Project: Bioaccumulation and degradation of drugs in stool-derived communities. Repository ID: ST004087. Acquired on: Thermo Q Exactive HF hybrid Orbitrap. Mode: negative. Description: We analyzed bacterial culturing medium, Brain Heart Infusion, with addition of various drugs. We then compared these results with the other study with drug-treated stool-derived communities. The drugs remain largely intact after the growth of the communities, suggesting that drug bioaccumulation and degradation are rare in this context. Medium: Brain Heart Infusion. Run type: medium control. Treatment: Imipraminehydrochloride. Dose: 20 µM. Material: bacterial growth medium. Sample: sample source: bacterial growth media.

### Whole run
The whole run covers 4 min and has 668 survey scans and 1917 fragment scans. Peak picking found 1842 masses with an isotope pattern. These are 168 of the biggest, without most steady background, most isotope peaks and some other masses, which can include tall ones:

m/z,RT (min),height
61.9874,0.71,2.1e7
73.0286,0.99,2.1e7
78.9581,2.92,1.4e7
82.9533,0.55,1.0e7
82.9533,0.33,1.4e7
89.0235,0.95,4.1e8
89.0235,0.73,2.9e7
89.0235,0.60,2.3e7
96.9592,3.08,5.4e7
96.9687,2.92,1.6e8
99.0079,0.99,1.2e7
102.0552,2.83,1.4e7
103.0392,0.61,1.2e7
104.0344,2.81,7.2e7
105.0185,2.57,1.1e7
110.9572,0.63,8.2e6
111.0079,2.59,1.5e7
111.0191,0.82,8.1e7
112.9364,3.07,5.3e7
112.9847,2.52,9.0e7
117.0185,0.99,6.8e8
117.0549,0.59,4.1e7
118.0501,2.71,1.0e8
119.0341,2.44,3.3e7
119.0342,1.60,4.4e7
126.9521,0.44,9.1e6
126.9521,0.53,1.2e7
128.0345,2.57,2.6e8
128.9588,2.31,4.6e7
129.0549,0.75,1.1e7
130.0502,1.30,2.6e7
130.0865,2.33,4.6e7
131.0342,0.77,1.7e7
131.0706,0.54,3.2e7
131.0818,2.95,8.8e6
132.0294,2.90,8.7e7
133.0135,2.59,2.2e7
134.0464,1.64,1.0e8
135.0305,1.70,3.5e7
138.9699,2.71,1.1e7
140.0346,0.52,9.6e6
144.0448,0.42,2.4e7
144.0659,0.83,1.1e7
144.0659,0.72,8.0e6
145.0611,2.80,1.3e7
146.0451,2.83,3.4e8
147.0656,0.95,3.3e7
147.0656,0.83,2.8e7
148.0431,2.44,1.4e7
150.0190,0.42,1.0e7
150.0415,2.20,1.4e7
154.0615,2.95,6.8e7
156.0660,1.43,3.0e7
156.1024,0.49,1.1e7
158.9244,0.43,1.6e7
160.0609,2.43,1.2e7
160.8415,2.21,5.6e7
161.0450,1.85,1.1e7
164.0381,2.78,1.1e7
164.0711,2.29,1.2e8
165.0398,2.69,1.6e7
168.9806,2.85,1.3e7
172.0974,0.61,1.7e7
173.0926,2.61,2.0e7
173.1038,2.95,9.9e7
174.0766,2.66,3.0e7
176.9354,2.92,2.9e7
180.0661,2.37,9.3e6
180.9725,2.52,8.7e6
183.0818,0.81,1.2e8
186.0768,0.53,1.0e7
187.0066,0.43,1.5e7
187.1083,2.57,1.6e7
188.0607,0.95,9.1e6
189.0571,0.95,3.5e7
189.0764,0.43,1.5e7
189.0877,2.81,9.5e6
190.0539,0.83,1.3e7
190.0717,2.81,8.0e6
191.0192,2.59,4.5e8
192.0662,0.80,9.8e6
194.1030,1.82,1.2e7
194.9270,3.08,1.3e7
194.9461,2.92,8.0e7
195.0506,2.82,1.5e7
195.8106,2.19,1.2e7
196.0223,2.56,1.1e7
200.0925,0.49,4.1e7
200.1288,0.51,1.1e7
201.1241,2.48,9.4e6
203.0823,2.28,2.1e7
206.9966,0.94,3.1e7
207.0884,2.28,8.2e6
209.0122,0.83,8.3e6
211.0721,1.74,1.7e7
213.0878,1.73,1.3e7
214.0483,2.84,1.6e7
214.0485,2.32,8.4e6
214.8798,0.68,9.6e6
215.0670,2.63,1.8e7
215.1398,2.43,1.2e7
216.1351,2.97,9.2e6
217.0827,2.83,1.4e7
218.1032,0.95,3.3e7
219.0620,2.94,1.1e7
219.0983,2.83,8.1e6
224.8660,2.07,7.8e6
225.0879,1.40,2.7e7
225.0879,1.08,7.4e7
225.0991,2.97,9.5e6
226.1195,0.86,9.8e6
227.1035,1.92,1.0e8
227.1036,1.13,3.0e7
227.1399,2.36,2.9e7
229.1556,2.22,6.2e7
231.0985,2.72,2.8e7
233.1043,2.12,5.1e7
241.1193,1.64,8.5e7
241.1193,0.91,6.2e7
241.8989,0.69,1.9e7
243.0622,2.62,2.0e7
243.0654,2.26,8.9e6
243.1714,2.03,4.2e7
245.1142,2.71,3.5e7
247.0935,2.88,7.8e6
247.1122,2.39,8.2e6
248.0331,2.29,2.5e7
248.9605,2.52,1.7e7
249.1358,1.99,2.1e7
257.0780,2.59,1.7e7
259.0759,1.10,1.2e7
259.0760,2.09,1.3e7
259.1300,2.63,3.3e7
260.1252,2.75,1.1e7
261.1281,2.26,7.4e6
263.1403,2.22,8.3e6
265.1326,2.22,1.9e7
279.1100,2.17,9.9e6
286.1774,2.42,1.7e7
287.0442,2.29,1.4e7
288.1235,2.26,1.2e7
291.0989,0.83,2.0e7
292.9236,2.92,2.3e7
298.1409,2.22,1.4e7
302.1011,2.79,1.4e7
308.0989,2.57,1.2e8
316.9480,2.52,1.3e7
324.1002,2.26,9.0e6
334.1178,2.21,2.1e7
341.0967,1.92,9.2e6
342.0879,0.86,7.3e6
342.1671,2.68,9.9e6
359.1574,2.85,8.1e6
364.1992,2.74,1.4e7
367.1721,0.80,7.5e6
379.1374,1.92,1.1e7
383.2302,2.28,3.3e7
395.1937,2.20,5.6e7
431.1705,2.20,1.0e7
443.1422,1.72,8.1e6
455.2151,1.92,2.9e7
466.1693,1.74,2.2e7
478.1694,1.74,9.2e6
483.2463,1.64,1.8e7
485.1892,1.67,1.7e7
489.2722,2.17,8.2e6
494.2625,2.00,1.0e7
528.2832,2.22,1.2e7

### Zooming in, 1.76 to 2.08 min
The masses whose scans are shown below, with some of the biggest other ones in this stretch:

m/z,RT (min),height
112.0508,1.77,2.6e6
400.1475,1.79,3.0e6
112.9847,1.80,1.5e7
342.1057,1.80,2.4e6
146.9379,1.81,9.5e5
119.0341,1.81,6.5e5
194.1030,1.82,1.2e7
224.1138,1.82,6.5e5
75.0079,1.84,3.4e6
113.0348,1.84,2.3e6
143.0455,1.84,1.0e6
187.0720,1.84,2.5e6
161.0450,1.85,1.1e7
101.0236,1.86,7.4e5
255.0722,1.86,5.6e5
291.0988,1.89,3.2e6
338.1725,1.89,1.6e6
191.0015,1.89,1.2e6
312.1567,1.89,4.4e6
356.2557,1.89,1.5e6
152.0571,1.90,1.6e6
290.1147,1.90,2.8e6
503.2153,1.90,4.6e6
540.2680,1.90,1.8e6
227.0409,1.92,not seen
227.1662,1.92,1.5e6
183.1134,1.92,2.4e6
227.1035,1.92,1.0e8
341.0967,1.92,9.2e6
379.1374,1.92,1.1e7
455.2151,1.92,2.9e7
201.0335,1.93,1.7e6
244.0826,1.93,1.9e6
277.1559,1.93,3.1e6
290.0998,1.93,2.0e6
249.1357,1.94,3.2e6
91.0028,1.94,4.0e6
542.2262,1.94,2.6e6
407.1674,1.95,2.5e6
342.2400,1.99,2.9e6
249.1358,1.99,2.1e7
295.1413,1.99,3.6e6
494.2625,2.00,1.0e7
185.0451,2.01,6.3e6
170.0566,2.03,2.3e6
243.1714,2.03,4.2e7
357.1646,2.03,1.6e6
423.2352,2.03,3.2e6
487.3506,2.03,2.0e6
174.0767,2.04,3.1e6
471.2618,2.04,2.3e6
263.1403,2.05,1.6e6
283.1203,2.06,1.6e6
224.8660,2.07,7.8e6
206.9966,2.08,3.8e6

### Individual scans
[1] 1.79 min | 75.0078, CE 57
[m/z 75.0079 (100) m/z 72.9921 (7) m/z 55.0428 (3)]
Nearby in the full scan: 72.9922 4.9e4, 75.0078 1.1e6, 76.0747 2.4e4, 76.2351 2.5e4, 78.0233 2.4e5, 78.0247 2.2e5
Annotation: Composition C2H3O3-; not identified further. This scan alone may not settle the call.

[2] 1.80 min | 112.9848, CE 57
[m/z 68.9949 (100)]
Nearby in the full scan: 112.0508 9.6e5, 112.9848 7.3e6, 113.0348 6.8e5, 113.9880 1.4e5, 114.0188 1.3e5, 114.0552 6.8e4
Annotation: Likely Trifluoroacetic acid, O=C(O)C(F)(F)F (C2HF3O2, [M-H]-). This scan alone may not settle the call.
Peaks:
68.9949: CF3- loss of CO2
Candidates for C2HF3O2 [M-H]-, with the chance of each:
0.77 Trifluoroacetic acid, O=C(O)C(F)(F)F
0.23 other

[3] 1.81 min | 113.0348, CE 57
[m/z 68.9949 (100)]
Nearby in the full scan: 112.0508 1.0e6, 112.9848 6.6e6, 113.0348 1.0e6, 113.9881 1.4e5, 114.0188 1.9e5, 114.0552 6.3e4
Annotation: Composition C4H5N2O2-; not identified further. May be an in-source fragment. Some main peaks are unassigned, so the spectrum may be mixed. The spectrum may be mixed.

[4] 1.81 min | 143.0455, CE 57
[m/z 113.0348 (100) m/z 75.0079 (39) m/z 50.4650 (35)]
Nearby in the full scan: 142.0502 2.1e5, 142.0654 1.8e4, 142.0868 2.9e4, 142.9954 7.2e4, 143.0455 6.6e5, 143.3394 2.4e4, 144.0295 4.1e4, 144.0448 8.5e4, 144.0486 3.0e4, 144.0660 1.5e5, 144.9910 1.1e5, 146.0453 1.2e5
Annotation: C5H7N2O3-; most likely C5H8N2O3 as [M-H]-. No structure assigned.
Peaks:
75.0079: C2H3O3- loss of C3H4N2
113.0348: C4H5N2O2- loss of CH2O

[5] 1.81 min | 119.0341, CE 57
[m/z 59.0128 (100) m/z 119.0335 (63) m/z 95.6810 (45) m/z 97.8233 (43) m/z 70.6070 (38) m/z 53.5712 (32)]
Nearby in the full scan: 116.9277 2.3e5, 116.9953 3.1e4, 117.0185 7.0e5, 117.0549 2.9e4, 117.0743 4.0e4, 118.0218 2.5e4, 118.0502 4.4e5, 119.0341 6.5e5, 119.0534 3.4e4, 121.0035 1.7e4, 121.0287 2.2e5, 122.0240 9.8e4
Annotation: Composition C4H7O4-; not identified further. This scan alone may not settle the call.

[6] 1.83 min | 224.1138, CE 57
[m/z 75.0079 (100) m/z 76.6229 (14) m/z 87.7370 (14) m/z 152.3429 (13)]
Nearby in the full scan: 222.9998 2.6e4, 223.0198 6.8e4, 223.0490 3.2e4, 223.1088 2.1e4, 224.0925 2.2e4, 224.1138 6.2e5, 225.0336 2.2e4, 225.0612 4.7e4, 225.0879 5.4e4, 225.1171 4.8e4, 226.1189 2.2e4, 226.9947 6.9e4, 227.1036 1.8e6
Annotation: Best ion formula, uncertain: C8H18NO6-. This scan alone may not settle the call.
Peaks:
75.0079: C2H3O3-

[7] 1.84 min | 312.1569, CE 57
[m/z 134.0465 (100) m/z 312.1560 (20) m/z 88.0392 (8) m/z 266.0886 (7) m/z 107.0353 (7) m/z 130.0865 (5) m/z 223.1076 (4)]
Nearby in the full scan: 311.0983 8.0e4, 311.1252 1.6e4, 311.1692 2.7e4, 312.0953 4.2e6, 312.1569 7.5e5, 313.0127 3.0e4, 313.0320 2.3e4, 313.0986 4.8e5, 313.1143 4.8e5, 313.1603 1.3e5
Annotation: C14H22N3O5-; most likely C14H23N3O5 as [M-H]-. No structure assigned. This scan alone may not settle the call. The spectrum may be mixed.
Peaks:
88.0392: C3H6NO2-
107.0353: C3H7O4-
130.0865: C6H12NO2-
134.0465: C4H8NO4-
223.1076: C11H15N2O3- loss of C3H7NO2
312.1560: precursor
Candidates for C14H23N3O5 [M-H]-, with the chance of each:
0.09 CCC(C)C(NC(=O)C1CCC(=O)N1)C(=O)NC(C)C(=O)O (in silico)
0.04 CC(C)CC(NC(=O)C1CCC(=O)N1)C(=O)NC(C)C(=O)O (in silico)
0.87 other

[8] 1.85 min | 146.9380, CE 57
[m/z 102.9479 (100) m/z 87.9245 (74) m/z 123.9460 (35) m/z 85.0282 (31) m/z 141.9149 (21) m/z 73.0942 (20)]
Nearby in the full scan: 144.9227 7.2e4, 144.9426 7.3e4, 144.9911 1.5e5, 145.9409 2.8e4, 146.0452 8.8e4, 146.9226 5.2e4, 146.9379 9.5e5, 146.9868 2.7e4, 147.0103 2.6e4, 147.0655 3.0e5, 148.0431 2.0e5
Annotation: Reads as iron adduct ion (FeC2H3O4-).

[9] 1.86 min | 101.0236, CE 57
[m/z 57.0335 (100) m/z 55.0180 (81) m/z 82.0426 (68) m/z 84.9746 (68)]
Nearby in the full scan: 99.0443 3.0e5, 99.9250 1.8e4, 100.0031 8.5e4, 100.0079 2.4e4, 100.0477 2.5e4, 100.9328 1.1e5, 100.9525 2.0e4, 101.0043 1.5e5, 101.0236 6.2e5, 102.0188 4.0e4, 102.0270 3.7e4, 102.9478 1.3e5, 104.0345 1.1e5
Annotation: Composition C4H5O3-; not identified further.
Peaks:
55.0180: C3H3O- loss of CH2O2
57.0335: C3H5O- loss of CO2

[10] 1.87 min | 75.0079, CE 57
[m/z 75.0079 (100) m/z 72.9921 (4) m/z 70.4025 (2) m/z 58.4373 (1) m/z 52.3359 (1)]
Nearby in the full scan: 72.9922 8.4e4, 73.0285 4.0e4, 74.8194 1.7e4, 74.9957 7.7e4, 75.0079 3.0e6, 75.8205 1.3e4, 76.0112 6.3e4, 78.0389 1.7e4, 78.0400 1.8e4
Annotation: Composition C2H3O3-; not identified further. This scan alone may not settle the call.

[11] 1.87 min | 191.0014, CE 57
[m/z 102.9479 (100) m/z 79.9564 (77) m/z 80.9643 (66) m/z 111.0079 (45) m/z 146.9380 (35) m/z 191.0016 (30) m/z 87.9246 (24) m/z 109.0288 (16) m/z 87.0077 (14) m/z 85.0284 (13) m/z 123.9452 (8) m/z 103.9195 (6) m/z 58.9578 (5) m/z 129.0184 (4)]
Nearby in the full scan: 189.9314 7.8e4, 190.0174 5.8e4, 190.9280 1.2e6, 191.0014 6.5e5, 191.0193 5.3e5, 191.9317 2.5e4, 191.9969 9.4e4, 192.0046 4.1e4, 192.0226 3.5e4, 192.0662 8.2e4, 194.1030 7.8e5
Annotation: Best ion formula, uncertain: C6H7O5S-. The spectrum may be mixed.
Peaks:
80.9643: HO3S-
85.0284: C4H5O2-
87.0077: C3H3O3-
109.0288: C6H5O2- loss of H2O3S
111.0079: C5H3O3- loss of CH4O2S
129.0184: C5H5O4- loss of CH2OS
191.0016: precursor

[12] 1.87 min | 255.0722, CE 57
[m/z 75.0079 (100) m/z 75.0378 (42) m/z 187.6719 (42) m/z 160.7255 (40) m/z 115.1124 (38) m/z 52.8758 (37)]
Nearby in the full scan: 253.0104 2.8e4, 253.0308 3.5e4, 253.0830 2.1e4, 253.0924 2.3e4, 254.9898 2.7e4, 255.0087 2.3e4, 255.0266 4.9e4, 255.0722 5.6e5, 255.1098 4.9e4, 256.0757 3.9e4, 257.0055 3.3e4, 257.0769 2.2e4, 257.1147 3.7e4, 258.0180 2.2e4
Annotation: Composition C8H15O9-; not identified further. This scan alone may not settle the call. Some main peaks are unassigned, so the spectrum may be mixed.

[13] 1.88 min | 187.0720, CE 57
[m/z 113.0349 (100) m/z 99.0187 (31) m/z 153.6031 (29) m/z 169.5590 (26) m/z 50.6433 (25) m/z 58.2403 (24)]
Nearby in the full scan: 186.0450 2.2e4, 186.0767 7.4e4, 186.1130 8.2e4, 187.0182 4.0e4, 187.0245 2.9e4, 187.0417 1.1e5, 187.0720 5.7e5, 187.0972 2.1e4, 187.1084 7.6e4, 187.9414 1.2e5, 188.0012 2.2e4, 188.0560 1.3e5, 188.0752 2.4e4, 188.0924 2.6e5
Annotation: Composition C7H11N2O4-; not identified further. This scan alone may not settle the call.
Peaks:
99.0187: C3H3N2O2- loss of C4H8O2
113.0349: C4H5N2O2- loss of C3H6O2

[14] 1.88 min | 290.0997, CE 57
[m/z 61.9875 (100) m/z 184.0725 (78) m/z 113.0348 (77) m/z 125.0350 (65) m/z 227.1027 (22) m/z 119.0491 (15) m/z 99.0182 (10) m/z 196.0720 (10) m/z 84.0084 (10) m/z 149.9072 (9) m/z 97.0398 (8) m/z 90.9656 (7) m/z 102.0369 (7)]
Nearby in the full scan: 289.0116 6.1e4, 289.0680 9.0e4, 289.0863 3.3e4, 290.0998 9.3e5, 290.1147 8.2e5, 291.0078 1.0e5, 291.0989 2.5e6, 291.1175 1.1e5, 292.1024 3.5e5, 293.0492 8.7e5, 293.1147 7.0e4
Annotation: Tentative formulas, best first: C10H16N3O7-, score 0.47.

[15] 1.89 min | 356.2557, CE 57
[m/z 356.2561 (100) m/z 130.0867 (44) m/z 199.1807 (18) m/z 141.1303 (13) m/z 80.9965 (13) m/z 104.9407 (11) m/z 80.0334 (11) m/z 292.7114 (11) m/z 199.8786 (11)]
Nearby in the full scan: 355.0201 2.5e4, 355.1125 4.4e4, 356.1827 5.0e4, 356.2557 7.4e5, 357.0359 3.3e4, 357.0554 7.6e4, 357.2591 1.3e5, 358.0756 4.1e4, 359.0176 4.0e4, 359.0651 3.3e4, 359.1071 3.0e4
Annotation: Tentatively Ile-Ile-Leu, CCC(C)C(N)C(=O)NC(C(=O)NC(CC(C)C)C(=O)O)C(C)CC or a related isomer (C18H35N3O4, [M-H]-). This scan alone may not settle the call.
Peaks:
80.0334: CH6NO3-
80.9965: C4HO2-
130.0867: C6H12NO2-
199.1807: C11H23N2O-
356.2561: precursor

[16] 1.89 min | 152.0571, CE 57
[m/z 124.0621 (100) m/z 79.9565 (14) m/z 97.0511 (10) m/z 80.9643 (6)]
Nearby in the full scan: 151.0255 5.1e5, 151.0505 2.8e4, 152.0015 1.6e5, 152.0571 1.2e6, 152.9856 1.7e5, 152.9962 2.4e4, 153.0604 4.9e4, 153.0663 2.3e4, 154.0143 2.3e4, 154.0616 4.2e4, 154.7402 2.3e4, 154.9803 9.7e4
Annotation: Best ion formula, uncertain: C5H6N5O-.

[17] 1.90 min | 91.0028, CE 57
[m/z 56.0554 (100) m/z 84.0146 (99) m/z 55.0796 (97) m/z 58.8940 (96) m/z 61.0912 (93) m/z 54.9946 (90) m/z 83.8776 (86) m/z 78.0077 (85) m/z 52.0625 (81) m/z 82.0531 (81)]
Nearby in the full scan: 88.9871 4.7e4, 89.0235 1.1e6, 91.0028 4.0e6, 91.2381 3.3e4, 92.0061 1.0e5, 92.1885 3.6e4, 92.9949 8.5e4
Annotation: Likely inorganic or metal-containing ion. This scan alone may not settle the call.

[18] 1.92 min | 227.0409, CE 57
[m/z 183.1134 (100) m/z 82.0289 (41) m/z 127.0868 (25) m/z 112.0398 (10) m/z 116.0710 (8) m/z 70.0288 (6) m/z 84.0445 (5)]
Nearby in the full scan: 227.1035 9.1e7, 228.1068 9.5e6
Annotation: Best ion formula, uncertain: C7H7N4O5-. Another ion of the same compound would help confirm this.

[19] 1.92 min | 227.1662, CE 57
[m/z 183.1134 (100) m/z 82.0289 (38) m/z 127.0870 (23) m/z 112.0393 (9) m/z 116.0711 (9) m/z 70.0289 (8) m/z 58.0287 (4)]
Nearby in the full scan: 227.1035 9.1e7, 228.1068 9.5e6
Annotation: Unknown. The spectrum may be mixed.

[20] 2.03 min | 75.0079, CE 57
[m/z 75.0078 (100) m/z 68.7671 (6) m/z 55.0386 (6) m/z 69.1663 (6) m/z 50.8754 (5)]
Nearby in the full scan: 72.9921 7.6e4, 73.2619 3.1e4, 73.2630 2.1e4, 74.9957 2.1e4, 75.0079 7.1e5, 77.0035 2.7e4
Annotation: Composition C2H3O3-; not identified further. This scan alone may not settle the call.

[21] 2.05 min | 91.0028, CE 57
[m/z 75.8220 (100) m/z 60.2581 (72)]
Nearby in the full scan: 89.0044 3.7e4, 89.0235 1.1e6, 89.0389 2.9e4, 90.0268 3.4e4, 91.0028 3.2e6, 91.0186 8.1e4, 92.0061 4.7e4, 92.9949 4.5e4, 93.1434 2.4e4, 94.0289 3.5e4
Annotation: Likely inorganic or metal-containing ion. This scan alone may not settle the call.

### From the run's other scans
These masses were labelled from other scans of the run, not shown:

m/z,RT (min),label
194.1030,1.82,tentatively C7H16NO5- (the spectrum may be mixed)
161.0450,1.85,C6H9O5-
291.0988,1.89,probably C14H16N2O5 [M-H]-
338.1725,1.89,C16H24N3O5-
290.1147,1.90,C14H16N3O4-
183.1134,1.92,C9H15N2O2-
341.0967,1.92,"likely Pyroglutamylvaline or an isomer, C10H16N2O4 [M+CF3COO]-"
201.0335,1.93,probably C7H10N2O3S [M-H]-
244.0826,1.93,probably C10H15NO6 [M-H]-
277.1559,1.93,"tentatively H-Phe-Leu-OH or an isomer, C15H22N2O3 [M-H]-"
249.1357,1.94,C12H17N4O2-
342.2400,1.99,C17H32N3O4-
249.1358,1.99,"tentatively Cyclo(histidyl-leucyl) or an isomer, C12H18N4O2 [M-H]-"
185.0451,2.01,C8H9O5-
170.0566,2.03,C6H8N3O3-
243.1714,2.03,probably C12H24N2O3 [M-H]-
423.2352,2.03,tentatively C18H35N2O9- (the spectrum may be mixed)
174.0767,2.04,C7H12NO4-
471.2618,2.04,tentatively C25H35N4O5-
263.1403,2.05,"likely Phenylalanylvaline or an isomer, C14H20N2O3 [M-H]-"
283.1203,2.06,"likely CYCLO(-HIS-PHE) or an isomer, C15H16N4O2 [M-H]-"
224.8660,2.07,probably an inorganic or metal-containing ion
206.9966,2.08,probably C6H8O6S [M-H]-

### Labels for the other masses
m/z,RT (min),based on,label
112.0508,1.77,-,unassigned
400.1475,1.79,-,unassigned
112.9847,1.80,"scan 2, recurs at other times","likely Trifluoroacetic acid, C2HF3O2 [M-H]-, usually a lab contaminant (perhaps background, or a peak's tail)"
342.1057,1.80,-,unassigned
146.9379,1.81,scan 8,probably an iron adduct ion
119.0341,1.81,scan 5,probably C4H7O4-
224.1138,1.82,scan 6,tentatively C8H18NO6-
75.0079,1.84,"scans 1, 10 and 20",probably C2H3O3-
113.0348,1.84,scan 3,probably C4H5N2O2- (the spectrum may be mixed)
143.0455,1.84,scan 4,probably C5H8N2O3 [M-H]-
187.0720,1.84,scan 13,probably C7H11N2O4-
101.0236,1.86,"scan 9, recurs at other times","C4H5O3- (perhaps background, or a peak's tail)"
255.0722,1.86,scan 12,probably C8H15O9- (the spectrum may be mixed)
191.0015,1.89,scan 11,tentatively C6H7O5S- (the spectrum may be mixed)
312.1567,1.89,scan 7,probably C14H23N3O5 [M-H]- (the spectrum may be mixed)
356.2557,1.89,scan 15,"tentatively Ile-Ile-Leu or an isomer, C18H35N3O4 [M-H]-"
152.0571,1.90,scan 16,tentatively C5H6N5O-
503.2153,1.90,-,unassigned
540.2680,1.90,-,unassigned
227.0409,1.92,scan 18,"tentatively C7H7N4O5- (not in the survey scan, so doubtful)"
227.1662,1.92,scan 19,unassigned
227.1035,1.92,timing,probably [M-H]- of the molecule that gives 341.0967 (likely Pyroglutamylvaline or an isomer)
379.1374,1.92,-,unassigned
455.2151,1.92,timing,probably [2M-H]- of the molecule that gives 341.0967 (likely Pyroglutamylvaline or an isomer)
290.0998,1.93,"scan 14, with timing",probably [M+NO3]- of the molecule that gives 341.0967 (likely Pyroglutamylvaline or an isomer)
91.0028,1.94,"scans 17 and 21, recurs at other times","probably an inorganic or metal-containing ion (perhaps background, or a peak's tail)"
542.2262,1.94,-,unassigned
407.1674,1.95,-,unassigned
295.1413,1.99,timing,probably [M+HCOO]- of the molecule that gives 249.1358 (tentatively Cyclo(histidyl-leucyl) or an isomer)
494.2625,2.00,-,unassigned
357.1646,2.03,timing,probably [M+CF3COO]- of the molecule that gives 243.1714 (C12H24N2O3)
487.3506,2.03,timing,probably [2M-H]- of the molecule that gives 243.1714 (C12H24N2O3)

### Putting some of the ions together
- At 1.92 min, 4 masses probably come from one molecule, likely Pyroglutamylvaline or an isomer (C10H16N2O4): 341.0967 [M+CF3COO]-, 227.1035 [M-H]-, 290.0998 [M+NO3]- and 455.2151 [2M-H]-.
- At 1.99 min, 2 masses probably come from one molecule, tentatively Cyclo(histidyl-leucyl) or an isomer (C12H18N4O2): 249.1358 [M-H]- and 295.1413 [M+HCOO]-.
- At 2.03 min, 3 masses probably come from one molecule, C12H24N2O3: 243.1714 [M-H]-, 357.1646 [M+CF3COO]- and 487.3506 [2M-H]-.